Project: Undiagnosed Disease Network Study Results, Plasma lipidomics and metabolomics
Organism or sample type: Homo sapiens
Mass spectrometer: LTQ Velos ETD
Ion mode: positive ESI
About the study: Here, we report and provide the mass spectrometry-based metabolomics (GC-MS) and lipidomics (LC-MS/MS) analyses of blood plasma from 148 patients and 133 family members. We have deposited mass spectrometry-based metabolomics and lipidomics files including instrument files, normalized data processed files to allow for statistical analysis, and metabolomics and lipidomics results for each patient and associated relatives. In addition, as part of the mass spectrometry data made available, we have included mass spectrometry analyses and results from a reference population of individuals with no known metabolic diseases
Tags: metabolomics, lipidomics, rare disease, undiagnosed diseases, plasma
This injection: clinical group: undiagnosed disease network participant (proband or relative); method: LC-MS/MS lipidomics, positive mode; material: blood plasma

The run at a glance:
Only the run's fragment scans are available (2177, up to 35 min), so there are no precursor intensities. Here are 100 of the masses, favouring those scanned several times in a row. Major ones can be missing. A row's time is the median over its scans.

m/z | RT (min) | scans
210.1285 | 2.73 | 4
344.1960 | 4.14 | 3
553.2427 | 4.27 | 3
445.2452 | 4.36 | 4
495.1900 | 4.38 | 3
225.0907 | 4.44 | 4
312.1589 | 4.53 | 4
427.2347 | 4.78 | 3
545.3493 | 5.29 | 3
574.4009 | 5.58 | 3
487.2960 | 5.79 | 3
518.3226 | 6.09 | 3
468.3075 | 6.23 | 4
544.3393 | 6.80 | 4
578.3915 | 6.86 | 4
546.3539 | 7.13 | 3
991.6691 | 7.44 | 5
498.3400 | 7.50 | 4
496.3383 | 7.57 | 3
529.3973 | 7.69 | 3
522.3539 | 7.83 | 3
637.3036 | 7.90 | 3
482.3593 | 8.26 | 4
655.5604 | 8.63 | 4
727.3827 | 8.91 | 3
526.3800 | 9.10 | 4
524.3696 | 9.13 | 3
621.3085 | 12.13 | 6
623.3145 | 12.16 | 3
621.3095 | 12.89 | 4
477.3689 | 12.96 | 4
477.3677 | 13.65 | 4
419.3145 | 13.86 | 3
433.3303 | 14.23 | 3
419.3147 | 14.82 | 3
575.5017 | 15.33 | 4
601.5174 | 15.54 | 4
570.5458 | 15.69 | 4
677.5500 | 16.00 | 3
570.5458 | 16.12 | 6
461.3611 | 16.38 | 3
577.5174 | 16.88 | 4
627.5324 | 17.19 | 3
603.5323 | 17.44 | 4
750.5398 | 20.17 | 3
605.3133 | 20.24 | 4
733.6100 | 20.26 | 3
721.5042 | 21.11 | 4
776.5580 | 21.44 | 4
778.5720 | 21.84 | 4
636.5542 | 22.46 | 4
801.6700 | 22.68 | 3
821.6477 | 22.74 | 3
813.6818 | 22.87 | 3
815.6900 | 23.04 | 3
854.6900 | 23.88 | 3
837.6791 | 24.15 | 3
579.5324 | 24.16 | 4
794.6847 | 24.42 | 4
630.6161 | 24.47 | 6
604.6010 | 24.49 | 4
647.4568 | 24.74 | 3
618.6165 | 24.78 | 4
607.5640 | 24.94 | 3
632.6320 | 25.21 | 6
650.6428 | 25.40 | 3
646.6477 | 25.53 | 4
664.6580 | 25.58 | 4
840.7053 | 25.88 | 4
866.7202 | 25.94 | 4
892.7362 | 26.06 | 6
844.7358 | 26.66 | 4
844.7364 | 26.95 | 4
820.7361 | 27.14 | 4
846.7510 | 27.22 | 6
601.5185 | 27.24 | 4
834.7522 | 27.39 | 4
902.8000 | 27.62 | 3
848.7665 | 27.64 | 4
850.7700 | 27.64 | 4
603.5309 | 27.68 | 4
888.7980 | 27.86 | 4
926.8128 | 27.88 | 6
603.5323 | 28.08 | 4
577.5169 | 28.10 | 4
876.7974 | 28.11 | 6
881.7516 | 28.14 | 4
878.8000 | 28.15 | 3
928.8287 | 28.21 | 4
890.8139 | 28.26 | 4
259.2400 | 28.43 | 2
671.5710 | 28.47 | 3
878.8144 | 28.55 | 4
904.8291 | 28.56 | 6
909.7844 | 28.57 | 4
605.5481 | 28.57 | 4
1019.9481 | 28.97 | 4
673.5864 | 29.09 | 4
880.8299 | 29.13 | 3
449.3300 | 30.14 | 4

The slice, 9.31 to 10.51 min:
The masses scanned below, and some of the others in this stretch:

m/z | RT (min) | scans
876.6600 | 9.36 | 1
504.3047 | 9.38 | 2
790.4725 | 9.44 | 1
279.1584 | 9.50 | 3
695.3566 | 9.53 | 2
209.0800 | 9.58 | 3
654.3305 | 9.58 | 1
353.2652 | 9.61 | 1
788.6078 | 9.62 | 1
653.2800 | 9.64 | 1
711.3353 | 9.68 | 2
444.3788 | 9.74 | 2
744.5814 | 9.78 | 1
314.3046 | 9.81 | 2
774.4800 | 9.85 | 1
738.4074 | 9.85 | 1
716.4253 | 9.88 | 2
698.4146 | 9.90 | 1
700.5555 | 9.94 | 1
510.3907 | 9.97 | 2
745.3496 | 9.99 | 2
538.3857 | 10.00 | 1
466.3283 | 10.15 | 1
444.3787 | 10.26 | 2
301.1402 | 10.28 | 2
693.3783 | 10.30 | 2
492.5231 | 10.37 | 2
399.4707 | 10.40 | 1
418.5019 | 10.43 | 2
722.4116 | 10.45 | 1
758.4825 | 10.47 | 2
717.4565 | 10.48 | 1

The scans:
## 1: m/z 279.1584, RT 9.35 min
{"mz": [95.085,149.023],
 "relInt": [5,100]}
[M+H]+ of C16H22O4; a weak lead is Dibutyl phthalate, CCCCOC(=O)c1ccccc1C(=O)OCCCC or something close to it.
Fragment ions:
- 95.085 C7H11+ (loss of C9H12O4)
- 149.023 C8H5O3+ (loss of C8H18O)

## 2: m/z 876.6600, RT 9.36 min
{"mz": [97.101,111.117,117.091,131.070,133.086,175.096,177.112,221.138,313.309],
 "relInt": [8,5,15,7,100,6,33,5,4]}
Likely formula C44H90O15 ([M+NH4]+, ion C44H94NO15+).
Fragment ions:
- 97.101 C7H13+
- 111.117 C8H15+
- 117.091 C6H13O2+
- 131.070 C6H11O3+
- 133.086 C6H13O3+
- 175.096 C8H15O4+
- 177.112 C8H17O4+
- 221.138 C10H21O5+
- 313.309 C20H41O2+
Candidates for C44H90O15 [M+NH4]+, with the chance of each:
- CCCCCCCCCCCCCCCCOCCOCCOCCOCCOCCOCCOCCOCCOCCOCCOCCOCCOCCOCCO 0.48
- none of these 0.52

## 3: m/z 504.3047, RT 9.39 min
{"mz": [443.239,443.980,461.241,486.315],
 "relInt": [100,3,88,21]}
The ion is C23H48NNaO7P+. A better scan would help confirm this. Much of the strong signal is not assigned to this ion.

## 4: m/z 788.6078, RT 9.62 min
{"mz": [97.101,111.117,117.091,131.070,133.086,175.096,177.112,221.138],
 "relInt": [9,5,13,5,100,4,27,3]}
[M+NH4]+ of C40H82O13; a weak lead is CCCCCCCCCCCCCCCCOCCOCCOCCOCCOCCOCCOCCOCCOCCOCCOCCOCCO or something close to it. Class: Organooxygen compounds.
Fragment ions:
- 97.101 C7H13+
- 111.117 C8H15+
- 117.091 C6H13O2+
- 131.070 C6H11O3+
- 133.086 C6H13O3+
- 177.112 C8H17O4+

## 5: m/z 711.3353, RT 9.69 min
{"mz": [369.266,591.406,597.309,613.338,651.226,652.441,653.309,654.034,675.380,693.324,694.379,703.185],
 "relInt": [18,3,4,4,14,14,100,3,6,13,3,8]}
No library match. Ranked ion formulas (unconfirmed): C38H46F3N4O6+, score 0.90. The first would be C38H45F3N4O6 as [M+H]+. Precursor loses H2O to 693.324.

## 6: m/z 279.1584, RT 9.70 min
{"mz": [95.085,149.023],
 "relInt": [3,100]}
[M+H]+ of C16H22O4; a weak lead is Dibutyl phthalate, CCCCOC(=O)c1ccccc1C(=O)OCCCC or something close to it.
Fragment ions:
- 149.023 C8H5O3+ (loss of C8H18O)

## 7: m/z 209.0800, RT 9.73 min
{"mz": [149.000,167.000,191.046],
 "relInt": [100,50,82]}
Ion formula probably C11H13O4+. A better scan would help confirm this. Much of the strong signal is not assigned to this ion.

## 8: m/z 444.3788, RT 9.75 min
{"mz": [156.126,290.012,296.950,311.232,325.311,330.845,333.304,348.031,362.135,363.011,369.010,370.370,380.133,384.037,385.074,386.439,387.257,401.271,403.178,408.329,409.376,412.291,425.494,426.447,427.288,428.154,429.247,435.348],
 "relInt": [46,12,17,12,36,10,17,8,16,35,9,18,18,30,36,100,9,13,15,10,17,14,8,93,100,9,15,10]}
Ion formula probably C24H50N3O4+. A better scan would help confirm this. Much of the strong signal is not assigned to this ion.

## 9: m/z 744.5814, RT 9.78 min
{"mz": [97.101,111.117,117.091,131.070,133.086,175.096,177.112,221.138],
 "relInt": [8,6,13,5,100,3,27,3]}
[M+NH4]+ of C38H78O12; a weak lead is CCCCCCCCCCCCCCCCOCCOCCOCCOCCOCCOCCOCCOCCOCCOCCOCCO or something close to it.
Fragment ions:
- 97.101 C7H13+
- 111.117 C8H15+
- 117.091 C6H13O2+
- 131.070 C6H11O3+
- 133.086 C6H13O3+
- 177.112 C8H17O4+

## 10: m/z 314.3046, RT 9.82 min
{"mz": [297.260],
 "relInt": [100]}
Ion formula probably C19H40NO2+. Much of the strong signal is not assigned to this ion.

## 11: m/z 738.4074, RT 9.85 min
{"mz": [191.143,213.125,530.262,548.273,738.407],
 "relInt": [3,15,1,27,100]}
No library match. Ranked ion formulas (unconfirmed): C42H57N3NaO7+, score 0.11.

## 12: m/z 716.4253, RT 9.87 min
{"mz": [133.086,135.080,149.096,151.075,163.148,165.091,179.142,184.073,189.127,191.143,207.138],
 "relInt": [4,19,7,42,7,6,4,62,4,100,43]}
[M+H]+ of PC 32:9, C40H62NO8P (rule-based lipid annotation). Sum composition; the individual chains are not resolved.
Fragment ions:
- 135.080 C9H11O+
- 149.096 C10H13O+
- 151.075 C9H11O2+
- 163.148 C12H19+
- 165.091 C10H13O2+
- 179.142 C12H19O+
- 184.073 C5H15NO4P+
- 189.127 C13H17O+
- 191.143 C13H19O+
- 207.138 C13H19O2+

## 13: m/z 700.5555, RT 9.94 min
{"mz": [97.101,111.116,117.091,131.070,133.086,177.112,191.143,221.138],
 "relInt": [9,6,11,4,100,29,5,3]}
Likely formula C36H74O11 ([M+NH4]+, ion C36H78NO11+).
Fragment ions:
- 97.101 C7H13+
- 111.116 C8H15+
- 117.091 C6H13O2+
- 133.086 C6H13O3+
- 177.112 C8H17O4+
- 191.143 C13H19O+
Candidates for C36H74O11 [M+NH4]+, with the chance of each:
- CCCCCCCCCCCCCCCCOCCOCCOCCOCCOCCOCCOCCOCCOCCOCCO 0.50
- none of these 0.50

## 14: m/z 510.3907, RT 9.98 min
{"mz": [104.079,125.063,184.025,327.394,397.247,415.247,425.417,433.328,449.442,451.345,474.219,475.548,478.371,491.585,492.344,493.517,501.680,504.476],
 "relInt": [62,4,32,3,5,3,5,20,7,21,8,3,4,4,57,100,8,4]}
Ion formula probably C26H57NO6P+. A better scan would help confirm this. Much of the strong signal is not assigned to this ion.

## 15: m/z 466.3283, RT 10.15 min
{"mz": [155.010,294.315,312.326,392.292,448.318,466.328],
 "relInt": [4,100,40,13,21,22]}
Likely formula C23H48NO6P ([M+H]+, ion C23H49NO6P+).
Fragment ions:
- 294.315 C20H40N+ (loss of C3H9O6P)
- 312.326 C20H42NO+ (loss of C3H7O5P)
- 392.292 C20H43NO4P+ (loss of C3H6O2)
- 448.318 C23H47NO5P+ (loss of H2O)
- 466.328 precursor

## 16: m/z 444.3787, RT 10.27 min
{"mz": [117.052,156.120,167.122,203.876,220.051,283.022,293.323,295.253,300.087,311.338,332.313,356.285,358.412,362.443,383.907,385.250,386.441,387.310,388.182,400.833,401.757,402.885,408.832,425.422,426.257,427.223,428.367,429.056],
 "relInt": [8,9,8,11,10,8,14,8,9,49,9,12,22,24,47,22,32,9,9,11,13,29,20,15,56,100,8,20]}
Reads as siloxane background ion. A better scan would help confirm this.

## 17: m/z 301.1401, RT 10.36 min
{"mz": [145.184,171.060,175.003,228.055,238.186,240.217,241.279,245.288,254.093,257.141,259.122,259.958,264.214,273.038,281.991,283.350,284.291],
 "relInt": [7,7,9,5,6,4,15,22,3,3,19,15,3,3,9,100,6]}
The ion is C16H22NaO4+. This ion alone may not settle the call.

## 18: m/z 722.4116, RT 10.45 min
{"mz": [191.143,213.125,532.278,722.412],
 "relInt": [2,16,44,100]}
[M+Na]+ of C42H57N3O6; best candidate, uncertain: Antioxidant TH-1790, Cc1cc(C(C)(C)C)c(O)c(C)c1Cn1c(=O)n(Cc2c(C)cc(C(C)(C)C)c(O)c2C)c(=O)n(Cc2c(C)cc(C(C)(C)C)c(O)c2C)c1=O.
Fragment ions:
- 191.143 C13H19O+
- 213.125 C13H18NaO+
- 722.412 precursor
Candidates for C42H57N3O6 [M+Na]+, with the chance of each:
- Antioxidant TH-1790, Cc1cc(C(C)(C)C)c(O)c(C)c1Cn1c(=O)n(Cc2c(C)cc(C(C)(C)C)c(O)c2C)c(=O)n(Cc2c(C)cc(C(C)(C)C)c(O)c2C)c1=O 0.57
- CCc1cc(Cn2c(=O)n(Cc3cc(CC)c(O)c(C(C)(C)C)c3)c(=O)n(Cc3cc(CC)c(O)c(C(C)(C)C)c3)c2=O)cc(C(C)(C)C)c1O 0.04
- CC(C)c1cc(Cn2c(=O)n(Cc3cc(C(C)C)c(O)c(C(C)C)c3)c(=O)n(Cc3cc(C(C)C)c(O)c(C(C)C)c3)c2=O)cc(C(C)C)c1O 0.04
- none of these 0.35

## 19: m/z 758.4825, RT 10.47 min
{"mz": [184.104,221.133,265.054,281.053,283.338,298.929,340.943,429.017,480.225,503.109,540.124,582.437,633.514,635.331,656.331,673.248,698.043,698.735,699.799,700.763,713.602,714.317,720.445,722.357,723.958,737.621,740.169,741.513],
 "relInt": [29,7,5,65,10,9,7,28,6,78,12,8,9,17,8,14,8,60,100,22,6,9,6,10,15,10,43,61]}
Ion formula probably C44H64N5O6+. This ion alone may not settle the call.

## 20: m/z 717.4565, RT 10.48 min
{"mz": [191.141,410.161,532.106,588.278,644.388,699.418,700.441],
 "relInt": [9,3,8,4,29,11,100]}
Appears at about the same time as scan 18, and together they fit one molecule, C42H57N3O6, as [M+Na]+ there and [M+NH4]+ here. So this ion is probably C42H61N4O6+.

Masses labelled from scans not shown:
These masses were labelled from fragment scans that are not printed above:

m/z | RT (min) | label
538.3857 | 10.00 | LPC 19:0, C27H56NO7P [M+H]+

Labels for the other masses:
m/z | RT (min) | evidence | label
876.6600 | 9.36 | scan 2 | probably C44H90O15 [M+NH4]+
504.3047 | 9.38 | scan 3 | probably C23H48NNaO7P+ (the spectrum may be mixed)
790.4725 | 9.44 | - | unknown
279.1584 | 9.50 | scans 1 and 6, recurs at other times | tentatively Dibutyl phthalate or an isomer, C16H22O4 [M+H]+, usually a lab contaminant (perhaps background, or a peak's tail)
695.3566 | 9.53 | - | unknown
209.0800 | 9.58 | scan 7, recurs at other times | tentatively C11H13O4+ (the spectrum may be mixed) (perhaps background, or a peak's tail)
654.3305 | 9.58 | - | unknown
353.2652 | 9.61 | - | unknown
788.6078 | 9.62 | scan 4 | tentatively CCCCCCCCCCCCCCCCOCCOCCOCCOCCOCCOCCOCCOCCOCCOCCOCCOCCO or an isomer, C40H82O13 [M+NH4]+, usually a lab contaminant
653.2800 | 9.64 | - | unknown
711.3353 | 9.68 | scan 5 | unknown
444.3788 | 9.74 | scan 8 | tentatively C24H50N3O4+ (the spectrum may be mixed)
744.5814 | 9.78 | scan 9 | tentatively CCCCCCCCCCCCCCCCOCCOCCOCCOCCOCCOCCOCCOCCOCCOCCOCCO or an isomer, C38H78O12 [M+NH4]+, usually a lab contaminant
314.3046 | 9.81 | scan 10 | tentatively C19H40NO2+ (the spectrum may be mixed)
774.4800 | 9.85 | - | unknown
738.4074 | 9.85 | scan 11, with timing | probably [M+Na]+ of the molecule that gives 716.4253 (PC 32:9)
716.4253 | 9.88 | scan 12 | PC 32:9, C40H62NO8P [M+H]+
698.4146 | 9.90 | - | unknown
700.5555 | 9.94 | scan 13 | probably C36H74O11 [M+NH4]+
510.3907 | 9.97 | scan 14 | tentatively C26H57NO6P+ (the spectrum may be mixed)
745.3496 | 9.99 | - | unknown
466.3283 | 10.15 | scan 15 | probably C23H48NO6P [M+H]+
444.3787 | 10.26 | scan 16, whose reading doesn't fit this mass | unknown
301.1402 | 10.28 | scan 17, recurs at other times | probably C16H22NaO4+ (perhaps background, or a peak's tail)
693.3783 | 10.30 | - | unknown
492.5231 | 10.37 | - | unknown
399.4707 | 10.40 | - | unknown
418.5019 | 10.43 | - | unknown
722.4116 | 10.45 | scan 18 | tentatively Antioxidant TH-1790, C42H57N3O6 [M+Na]+, usually a lab contaminant
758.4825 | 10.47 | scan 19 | tentatively C44H64N5O6+
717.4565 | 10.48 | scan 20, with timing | probably [M+NH4]+ of the molecule that gives 722.4116 (tentatively Antioxidant TH-1790), usually a lab contaminant

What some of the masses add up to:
- At 9.88 min, 2 masses probably come from one molecule, PC 32:9 (C40H62NO8P): 716.4253 [M+H]+ and 738.4074 [M+Na]+.
- At 10.45 min, 2 masses probably come from one molecule, tentatively Antioxidant TH-1790 (C42H57N3O6), usually a lab contaminant: 722.4116 [M+Na]+ and 717.4565 [M+NH4]+.